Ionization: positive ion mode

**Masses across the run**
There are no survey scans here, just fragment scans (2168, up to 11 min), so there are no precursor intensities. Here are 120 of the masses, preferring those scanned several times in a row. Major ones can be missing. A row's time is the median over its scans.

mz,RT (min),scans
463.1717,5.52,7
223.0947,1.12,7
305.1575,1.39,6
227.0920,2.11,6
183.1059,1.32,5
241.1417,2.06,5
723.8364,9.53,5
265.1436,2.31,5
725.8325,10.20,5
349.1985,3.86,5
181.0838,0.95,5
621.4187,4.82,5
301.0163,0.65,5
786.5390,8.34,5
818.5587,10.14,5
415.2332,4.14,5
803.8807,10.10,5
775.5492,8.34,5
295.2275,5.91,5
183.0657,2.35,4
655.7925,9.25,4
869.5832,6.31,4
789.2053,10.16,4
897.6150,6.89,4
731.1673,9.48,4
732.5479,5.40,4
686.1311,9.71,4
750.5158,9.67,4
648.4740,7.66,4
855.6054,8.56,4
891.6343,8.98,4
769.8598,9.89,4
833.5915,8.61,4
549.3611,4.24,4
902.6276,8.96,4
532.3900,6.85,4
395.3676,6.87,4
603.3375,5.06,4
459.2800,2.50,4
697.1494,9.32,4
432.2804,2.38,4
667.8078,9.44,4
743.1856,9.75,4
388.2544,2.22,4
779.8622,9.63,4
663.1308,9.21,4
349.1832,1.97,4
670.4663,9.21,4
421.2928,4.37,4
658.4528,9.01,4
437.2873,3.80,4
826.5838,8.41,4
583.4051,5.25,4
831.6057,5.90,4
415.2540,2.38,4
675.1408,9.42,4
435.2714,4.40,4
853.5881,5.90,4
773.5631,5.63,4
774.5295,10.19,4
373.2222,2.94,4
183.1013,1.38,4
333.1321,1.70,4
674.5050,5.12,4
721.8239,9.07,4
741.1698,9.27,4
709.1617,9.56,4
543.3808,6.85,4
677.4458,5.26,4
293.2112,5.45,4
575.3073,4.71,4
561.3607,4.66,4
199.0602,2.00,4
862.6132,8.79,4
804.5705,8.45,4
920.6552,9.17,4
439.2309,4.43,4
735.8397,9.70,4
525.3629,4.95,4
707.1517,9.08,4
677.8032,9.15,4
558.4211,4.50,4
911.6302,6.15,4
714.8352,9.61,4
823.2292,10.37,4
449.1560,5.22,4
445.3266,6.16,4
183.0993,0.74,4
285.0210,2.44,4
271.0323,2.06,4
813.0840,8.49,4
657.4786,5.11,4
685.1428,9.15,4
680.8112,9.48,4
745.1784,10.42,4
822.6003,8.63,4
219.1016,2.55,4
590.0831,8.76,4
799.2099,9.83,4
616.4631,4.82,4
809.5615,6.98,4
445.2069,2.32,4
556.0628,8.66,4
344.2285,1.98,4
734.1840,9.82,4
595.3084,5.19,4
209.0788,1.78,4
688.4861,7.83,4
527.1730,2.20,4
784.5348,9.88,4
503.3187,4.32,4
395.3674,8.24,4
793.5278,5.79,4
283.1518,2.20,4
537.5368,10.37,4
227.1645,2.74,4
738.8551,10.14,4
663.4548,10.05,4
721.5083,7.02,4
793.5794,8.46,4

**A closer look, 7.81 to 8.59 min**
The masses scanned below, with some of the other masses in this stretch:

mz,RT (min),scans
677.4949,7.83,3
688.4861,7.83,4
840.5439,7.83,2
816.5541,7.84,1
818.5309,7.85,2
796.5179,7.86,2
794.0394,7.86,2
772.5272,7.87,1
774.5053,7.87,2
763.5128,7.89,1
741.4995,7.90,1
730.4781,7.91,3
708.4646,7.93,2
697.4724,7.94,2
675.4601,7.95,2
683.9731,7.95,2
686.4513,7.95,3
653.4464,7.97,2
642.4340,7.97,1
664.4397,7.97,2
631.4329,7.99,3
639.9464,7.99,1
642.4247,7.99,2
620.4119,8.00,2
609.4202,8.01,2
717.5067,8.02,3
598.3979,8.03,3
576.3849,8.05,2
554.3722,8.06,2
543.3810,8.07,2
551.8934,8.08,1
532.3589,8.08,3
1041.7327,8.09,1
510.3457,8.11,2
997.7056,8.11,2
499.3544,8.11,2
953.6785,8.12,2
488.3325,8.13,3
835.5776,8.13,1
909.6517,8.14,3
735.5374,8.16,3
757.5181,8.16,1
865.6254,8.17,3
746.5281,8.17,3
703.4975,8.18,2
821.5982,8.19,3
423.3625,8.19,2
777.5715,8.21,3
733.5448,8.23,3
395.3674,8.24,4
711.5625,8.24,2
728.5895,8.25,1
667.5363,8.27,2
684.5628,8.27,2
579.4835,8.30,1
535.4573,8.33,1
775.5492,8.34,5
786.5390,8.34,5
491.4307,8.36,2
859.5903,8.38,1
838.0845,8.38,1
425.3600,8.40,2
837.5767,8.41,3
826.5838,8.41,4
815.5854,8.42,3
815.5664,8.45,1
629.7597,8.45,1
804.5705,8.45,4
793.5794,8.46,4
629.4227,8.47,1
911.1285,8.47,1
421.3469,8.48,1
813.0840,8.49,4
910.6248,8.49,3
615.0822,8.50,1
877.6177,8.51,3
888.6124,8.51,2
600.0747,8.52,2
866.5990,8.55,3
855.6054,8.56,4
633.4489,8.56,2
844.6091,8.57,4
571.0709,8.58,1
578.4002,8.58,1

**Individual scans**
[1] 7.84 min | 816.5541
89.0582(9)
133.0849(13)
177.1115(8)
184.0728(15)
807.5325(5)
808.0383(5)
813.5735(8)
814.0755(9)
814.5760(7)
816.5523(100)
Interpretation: Tentative composition C47H79NO8P+.

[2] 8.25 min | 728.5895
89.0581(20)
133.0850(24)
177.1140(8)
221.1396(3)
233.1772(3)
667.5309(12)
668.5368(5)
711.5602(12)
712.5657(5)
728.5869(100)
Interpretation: The ion is C38H82NO11+.
Peak formulas, by exact mass:
233.1772: C15H23NO+•
711.5602: C38H79O11+
728.5869: C38H82NO11+ (precursor)

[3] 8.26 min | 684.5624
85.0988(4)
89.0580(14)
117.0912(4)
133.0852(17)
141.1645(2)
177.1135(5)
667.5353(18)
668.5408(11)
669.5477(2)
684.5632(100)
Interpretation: Likely formula C36H74O10 ([M+NH4]+, ion C36H78NO10+). This scan alone may not settle the call.
Peak formulas, by exact mass:
117.0912: C6H13O2+
141.1645: C10H21+
667.5353: C36H75O10+
684.5632: C36H78NO10+ (precursor)
Structure candidates for C36H74O10 [M+NH4]+, most likely first:
CCCCCCCCCCCCCCCCCCOCCOCCOCCOCCOCCOCCOCCOCCOCCO 34%
something else 66%

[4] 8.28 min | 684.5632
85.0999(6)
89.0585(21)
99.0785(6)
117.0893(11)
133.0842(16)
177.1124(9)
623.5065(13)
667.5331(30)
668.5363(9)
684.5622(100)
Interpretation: The ion is C36H78NO10+. This scan alone may not settle the call.

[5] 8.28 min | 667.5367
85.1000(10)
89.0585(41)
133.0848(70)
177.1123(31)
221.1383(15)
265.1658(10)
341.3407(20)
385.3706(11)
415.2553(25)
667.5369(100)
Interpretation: Appears at about the same time as scan 3, and together they fit one molecule, C36H74O10, as [M+NH4]+ there and [M+H]+ here. The ion is then C36H75O10+.
Peak formulas, by exact mass:
341.3407: C22H45O2+
667.5369: C36H75O10+ (precursor)
Structure candidates for C36H74O10 [M+H]+, most likely first:
CCCCCCCCCCCCCCCCCCOCCOCCOCCOCCOCCOCCOCCOCCOCCO 17%
something else 83%

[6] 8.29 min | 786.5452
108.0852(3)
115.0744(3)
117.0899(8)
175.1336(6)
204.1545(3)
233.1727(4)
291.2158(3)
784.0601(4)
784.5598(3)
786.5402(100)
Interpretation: Tentative composition C46H77NO7P+. This scan alone may not settle the call.

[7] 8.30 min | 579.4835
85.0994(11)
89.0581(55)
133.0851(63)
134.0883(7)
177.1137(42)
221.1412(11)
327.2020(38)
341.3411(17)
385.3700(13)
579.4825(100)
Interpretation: [M+H]+ of C32H66O8; a weak lead is CCCCCCCCCCCCCCCCCCOCCOCCOCCOCCOCCOCCOCCO or something close to it.

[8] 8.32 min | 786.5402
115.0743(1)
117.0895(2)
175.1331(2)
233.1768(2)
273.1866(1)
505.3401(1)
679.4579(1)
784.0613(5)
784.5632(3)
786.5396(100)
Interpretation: Tentative composition C46H77NO7P+. This scan alone may not settle the call.

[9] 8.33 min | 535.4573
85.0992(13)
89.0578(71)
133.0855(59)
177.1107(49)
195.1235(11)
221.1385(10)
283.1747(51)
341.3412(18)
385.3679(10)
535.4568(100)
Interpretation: Likely formula C30H62O7 ([M+H]+, ion C30H63O7+).

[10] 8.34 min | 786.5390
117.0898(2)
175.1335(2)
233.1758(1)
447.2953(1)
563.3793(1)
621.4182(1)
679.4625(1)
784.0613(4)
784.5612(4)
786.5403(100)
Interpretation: Tentative composition C46H77NO7P+. This scan alone may not settle the call.

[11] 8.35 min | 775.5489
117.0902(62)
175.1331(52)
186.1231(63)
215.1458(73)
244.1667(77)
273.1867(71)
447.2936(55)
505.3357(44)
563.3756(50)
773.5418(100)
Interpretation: Unassigned.

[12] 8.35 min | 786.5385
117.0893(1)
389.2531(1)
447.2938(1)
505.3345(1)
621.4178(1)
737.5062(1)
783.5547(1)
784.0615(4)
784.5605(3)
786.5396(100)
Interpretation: Tentative composition C44H78NNaO7P+. Another ion of the same compound would help confirm this.

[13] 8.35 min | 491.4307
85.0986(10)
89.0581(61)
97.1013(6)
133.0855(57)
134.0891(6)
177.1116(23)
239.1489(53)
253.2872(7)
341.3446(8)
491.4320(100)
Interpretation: Likely formula C28H58O6 ([M+H]+, ion C28H59O6+).
Peak formulas, by exact mass:
97.1013: C7H13+
239.1489: C10H23O6+
491.4320: C28H59O6+ (precursor)
Structure candidates for C28H58O6 [M+H]+, most likely first:
2-[2-[2-[2-(2-octadecoxyethoxy)ethoxy]ethoxy]ethoxy]ethanol, CCCCCCCCCCCCCCCCCCOCCOCCOCCOCCOCCO 46%
something else 54%

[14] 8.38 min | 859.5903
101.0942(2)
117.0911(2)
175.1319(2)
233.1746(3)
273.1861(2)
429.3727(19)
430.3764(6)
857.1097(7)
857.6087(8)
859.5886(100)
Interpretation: Low-mass fragments fit 117.0911 C6H13O2+.

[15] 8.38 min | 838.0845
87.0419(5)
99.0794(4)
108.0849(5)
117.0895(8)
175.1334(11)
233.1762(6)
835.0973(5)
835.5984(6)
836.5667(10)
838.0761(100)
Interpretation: Unknown.

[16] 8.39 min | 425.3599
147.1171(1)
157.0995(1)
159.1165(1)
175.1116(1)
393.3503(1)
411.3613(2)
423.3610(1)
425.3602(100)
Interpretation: Tentative composition C24H50NaO4+. Another ion of the same compound would help confirm this.

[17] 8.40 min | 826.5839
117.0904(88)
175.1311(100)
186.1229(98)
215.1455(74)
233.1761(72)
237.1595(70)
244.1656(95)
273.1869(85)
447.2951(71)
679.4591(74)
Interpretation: Unknown.

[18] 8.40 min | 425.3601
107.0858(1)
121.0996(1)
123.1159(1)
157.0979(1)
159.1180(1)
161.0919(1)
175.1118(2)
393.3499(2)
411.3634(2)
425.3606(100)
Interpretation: The ion is C24H50NaO4+. Another ion of the same compound would help confirm this.

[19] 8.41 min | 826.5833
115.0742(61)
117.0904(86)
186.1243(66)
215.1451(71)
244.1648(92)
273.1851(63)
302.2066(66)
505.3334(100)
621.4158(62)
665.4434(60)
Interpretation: Unassigned.

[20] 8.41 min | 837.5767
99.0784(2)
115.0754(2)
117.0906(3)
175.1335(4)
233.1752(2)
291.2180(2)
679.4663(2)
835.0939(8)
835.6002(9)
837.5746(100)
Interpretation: Low-mass fragments fit 115.0754 C6H11O2+.

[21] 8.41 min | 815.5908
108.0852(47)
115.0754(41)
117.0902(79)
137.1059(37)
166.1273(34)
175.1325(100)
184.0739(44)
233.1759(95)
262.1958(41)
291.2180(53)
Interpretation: Low-mass fragments fit 115.0754 C6H11O2+.

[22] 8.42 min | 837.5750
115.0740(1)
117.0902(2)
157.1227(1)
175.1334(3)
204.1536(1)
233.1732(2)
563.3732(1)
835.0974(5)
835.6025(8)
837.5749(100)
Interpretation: Low-mass fragments fit 157.1227 C9H17O2+.

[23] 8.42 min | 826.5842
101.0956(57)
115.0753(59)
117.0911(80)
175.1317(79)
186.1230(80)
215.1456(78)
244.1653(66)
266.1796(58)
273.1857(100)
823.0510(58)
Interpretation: Low-mass fragments fit 117.0911 C6H13O2+, 115.0753 C6H11O2+.

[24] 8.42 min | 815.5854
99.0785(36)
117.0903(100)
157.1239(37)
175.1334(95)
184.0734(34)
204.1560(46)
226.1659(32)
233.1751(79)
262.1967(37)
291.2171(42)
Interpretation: Unknown.

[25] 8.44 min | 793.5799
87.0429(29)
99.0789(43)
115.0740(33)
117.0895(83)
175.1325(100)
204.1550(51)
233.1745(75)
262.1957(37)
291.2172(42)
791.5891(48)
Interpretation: No annotation.

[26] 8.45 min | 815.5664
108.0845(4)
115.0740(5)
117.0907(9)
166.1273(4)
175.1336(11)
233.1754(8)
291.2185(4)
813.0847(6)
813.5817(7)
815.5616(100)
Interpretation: Low-mass fragments fit 117.0907 C6H13O2+.

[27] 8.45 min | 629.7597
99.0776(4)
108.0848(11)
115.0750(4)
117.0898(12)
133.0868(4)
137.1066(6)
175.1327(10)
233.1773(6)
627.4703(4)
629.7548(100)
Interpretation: Low-mass fragments fit 137.1066 C8H13N2+, 115.0750 C6H11O2+.

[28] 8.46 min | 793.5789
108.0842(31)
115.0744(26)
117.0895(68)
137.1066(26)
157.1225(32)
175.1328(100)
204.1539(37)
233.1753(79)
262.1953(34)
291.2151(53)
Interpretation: Low-mass fragments fit 157.1225 C9H17O2+, 137.1066 C8H13N2+.

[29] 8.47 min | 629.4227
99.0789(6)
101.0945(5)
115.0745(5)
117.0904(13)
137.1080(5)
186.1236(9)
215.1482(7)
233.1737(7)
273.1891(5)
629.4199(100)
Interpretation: Tentative composition C32H62NaO10+. The call may need more than this one scan.

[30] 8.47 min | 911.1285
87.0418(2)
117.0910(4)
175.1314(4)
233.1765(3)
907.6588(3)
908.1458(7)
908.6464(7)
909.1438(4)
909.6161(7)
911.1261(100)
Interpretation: Low-mass fragments fit 117.0910 C6H13O2+.

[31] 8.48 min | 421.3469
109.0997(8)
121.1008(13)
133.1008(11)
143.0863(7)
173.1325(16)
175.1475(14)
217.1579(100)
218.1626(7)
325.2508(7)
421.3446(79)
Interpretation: The ion is C30H45O+.
Peak formulas, by exact mass:
121.1008: C9H13+
133.1008: C10H13+
143.0863: C11H11+
173.1325: C13H17+
175.1475: C13H19+
217.1579: C15H21O+
325.2508: C23H33O+
421.3446: C30H45O+ (precursor)

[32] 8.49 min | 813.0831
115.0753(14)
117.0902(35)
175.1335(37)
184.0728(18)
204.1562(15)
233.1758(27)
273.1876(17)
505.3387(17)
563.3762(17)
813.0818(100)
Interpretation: Low-mass fragments fit 115.0753 C6H11O2+.

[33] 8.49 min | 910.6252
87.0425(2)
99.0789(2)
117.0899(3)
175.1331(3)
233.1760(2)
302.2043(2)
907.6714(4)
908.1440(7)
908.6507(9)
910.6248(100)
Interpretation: Unassigned.

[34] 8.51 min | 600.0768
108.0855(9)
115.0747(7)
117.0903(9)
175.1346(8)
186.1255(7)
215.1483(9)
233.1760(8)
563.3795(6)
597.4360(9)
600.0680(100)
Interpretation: No confident match or formula.

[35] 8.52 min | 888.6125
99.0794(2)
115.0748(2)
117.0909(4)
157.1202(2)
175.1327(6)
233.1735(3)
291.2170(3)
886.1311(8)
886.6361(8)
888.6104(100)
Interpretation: Low-mass fragments fit 117.0909 C6H13O2+.

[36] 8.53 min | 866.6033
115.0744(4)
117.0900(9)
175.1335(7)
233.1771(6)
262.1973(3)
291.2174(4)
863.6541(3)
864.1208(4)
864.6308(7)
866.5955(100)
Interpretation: Unassigned.

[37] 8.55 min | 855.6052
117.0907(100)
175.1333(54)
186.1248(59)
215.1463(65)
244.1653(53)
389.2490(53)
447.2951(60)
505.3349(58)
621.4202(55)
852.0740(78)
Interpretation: Low-mass fragments fit 117.0907 C6H13O2+.

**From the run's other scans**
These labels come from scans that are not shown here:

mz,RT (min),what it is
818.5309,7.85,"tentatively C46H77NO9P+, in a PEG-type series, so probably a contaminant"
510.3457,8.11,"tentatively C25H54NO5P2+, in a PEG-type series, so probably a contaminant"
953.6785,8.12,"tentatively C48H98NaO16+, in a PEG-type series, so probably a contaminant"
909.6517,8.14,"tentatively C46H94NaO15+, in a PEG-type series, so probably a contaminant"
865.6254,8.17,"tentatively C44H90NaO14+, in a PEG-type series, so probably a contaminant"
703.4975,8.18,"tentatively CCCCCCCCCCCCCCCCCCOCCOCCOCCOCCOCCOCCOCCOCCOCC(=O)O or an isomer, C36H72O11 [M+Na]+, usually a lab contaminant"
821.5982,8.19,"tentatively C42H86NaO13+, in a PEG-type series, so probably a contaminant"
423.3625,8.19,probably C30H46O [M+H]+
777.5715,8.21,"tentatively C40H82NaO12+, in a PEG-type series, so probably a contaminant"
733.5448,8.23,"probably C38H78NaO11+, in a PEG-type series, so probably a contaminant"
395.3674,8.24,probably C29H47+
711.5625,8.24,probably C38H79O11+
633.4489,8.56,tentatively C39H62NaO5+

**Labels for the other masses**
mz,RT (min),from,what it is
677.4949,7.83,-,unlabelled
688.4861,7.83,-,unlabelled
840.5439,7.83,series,"likely a PEG-type polymer or detergent, in a series 44.026 Da apart in neutral mass"
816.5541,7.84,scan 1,tentatively C47H79NO8P+
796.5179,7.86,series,"likely a PEG-type polymer or detergent, in a series 44.026 Da apart in neutral mass"
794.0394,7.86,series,"likely a PEG-type polymer or detergent, in a series 44.026 Da apart in neutral mass"
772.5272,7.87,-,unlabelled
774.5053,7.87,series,"likely a PEG-type polymer or detergent, in a series 44.026 Da apart in neutral mass"
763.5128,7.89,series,"likely a PEG-type polymer or detergent, in a series 44.026 Da apart in neutral mass"
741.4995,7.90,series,"likely a PEG-type polymer or detergent, in a series 44.026 Da apart in neutral mass"
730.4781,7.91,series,"likely a PEG-type polymer or detergent, in a series 44.026 Da apart in neutral mass"
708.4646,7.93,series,"likely a PEG-type polymer or detergent, in a series 44.026 Da apart in neutral mass"
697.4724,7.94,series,"likely a PEG-type polymer or detergent, in a series 44.026 Da apart in neutral mass"
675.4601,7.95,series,"likely a PEG-type polymer or detergent, in a series 44.026 Da apart in neutral mass"
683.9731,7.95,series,"likely a PEG-type polymer or detergent, in a series 44.026 Da apart in neutral mass"
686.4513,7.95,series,"likely a PEG-type polymer or detergent, in a series 44.026 Da apart in neutral mass"
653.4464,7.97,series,"likely a PEG-type polymer or detergent, in a series 44.026 Da apart in neutral mass"
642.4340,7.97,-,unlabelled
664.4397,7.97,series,"likely a PEG-type polymer or detergent, in a series 44.026 Da apart in neutral mass"
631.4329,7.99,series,"likely a PEG-type polymer or detergent, in a series 44.026 Da apart in neutral mass"
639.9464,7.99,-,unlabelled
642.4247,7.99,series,"likely a PEG-type polymer or detergent, in a series 44.026 Da apart in neutral mass"
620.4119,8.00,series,"likely a PEG-type polymer or detergent, in a series 44.026 Da apart in neutral mass"
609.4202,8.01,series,"likely a PEG-type polymer or detergent, in a series 44.026 Da apart in neutral mass"
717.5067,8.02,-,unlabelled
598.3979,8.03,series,"likely a PEG-type polymer or detergent, in a series 44.026 Da apart in neutral mass"
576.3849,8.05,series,"likely a PEG-type polymer or detergent, in a series 44.026 Da apart in neutral mass"
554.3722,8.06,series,"likely a PEG-type polymer or detergent, in a series 44.026 Da apart in neutral mass"
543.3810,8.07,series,"likely a PEG-type polymer or detergent, in a series 44.026 Da apart in neutral mass"
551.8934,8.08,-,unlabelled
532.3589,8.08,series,"likely a PEG-type polymer or detergent, in a series 44.026 Da apart in neutral mass"
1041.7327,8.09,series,"likely a PEG-type polymer or detergent, in a series 44.026 Da apart in neutral mass"
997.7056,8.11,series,"likely a PEG-type polymer or detergent, in a series 44.026 Da apart in neutral mass"
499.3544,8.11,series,"likely a PEG-type polymer or detergent, in a series 44.026 Da apart in neutral mass"
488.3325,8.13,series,"likely a PEG-type polymer or detergent, in a series 44.026 Da apart in neutral mass"
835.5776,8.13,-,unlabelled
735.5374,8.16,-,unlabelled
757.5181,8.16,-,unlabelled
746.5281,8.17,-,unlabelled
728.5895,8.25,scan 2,C38H82NO11+
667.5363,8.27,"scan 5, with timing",probably [M+H]+ of the molecule that gives 684.5628 (C36H74O10)
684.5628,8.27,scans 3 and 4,probably C36H74O10 [M+NH4]+
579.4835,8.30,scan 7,"tentatively CCCCCCCCCCCCCCCCCCOCCOCCOCCOCCOCCOCCOCCO or an isomer, C32H66O8 [M+H]+, usually a lab contaminant"
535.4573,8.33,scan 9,probably C30H62O7 [M+H]+
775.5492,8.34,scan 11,unlabelled
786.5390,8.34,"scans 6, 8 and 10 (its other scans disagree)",tentatively C46H77NO7P+
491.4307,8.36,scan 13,probably C28H58O6 [M+H]+
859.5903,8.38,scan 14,unlabelled
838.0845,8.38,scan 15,unlabelled
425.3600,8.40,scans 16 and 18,tentatively C24H50NaO4+
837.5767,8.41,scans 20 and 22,unlabelled
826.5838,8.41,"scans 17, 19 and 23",unlabelled
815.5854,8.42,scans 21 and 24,unlabelled
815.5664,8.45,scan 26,unlabelled
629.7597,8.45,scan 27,unlabelled
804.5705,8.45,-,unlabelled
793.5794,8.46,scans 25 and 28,unlabelled
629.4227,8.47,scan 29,tentatively C32H62NaO10+
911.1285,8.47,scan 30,unlabelled
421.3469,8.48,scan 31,C30H45O+
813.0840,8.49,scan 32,unlabelled
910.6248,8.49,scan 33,unlabelled
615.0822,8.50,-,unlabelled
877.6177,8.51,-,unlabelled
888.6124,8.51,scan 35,unlabelled
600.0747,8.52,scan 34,unlabelled
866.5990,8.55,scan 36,unlabelled
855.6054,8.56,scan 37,unlabelled
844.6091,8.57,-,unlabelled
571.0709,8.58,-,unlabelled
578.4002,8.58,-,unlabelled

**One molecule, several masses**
- At 8.27 min, 2 masses probably come from one molecule, C36H74O10: 684.5628 [M+NH4]+ and 667.5363 [M+H]+.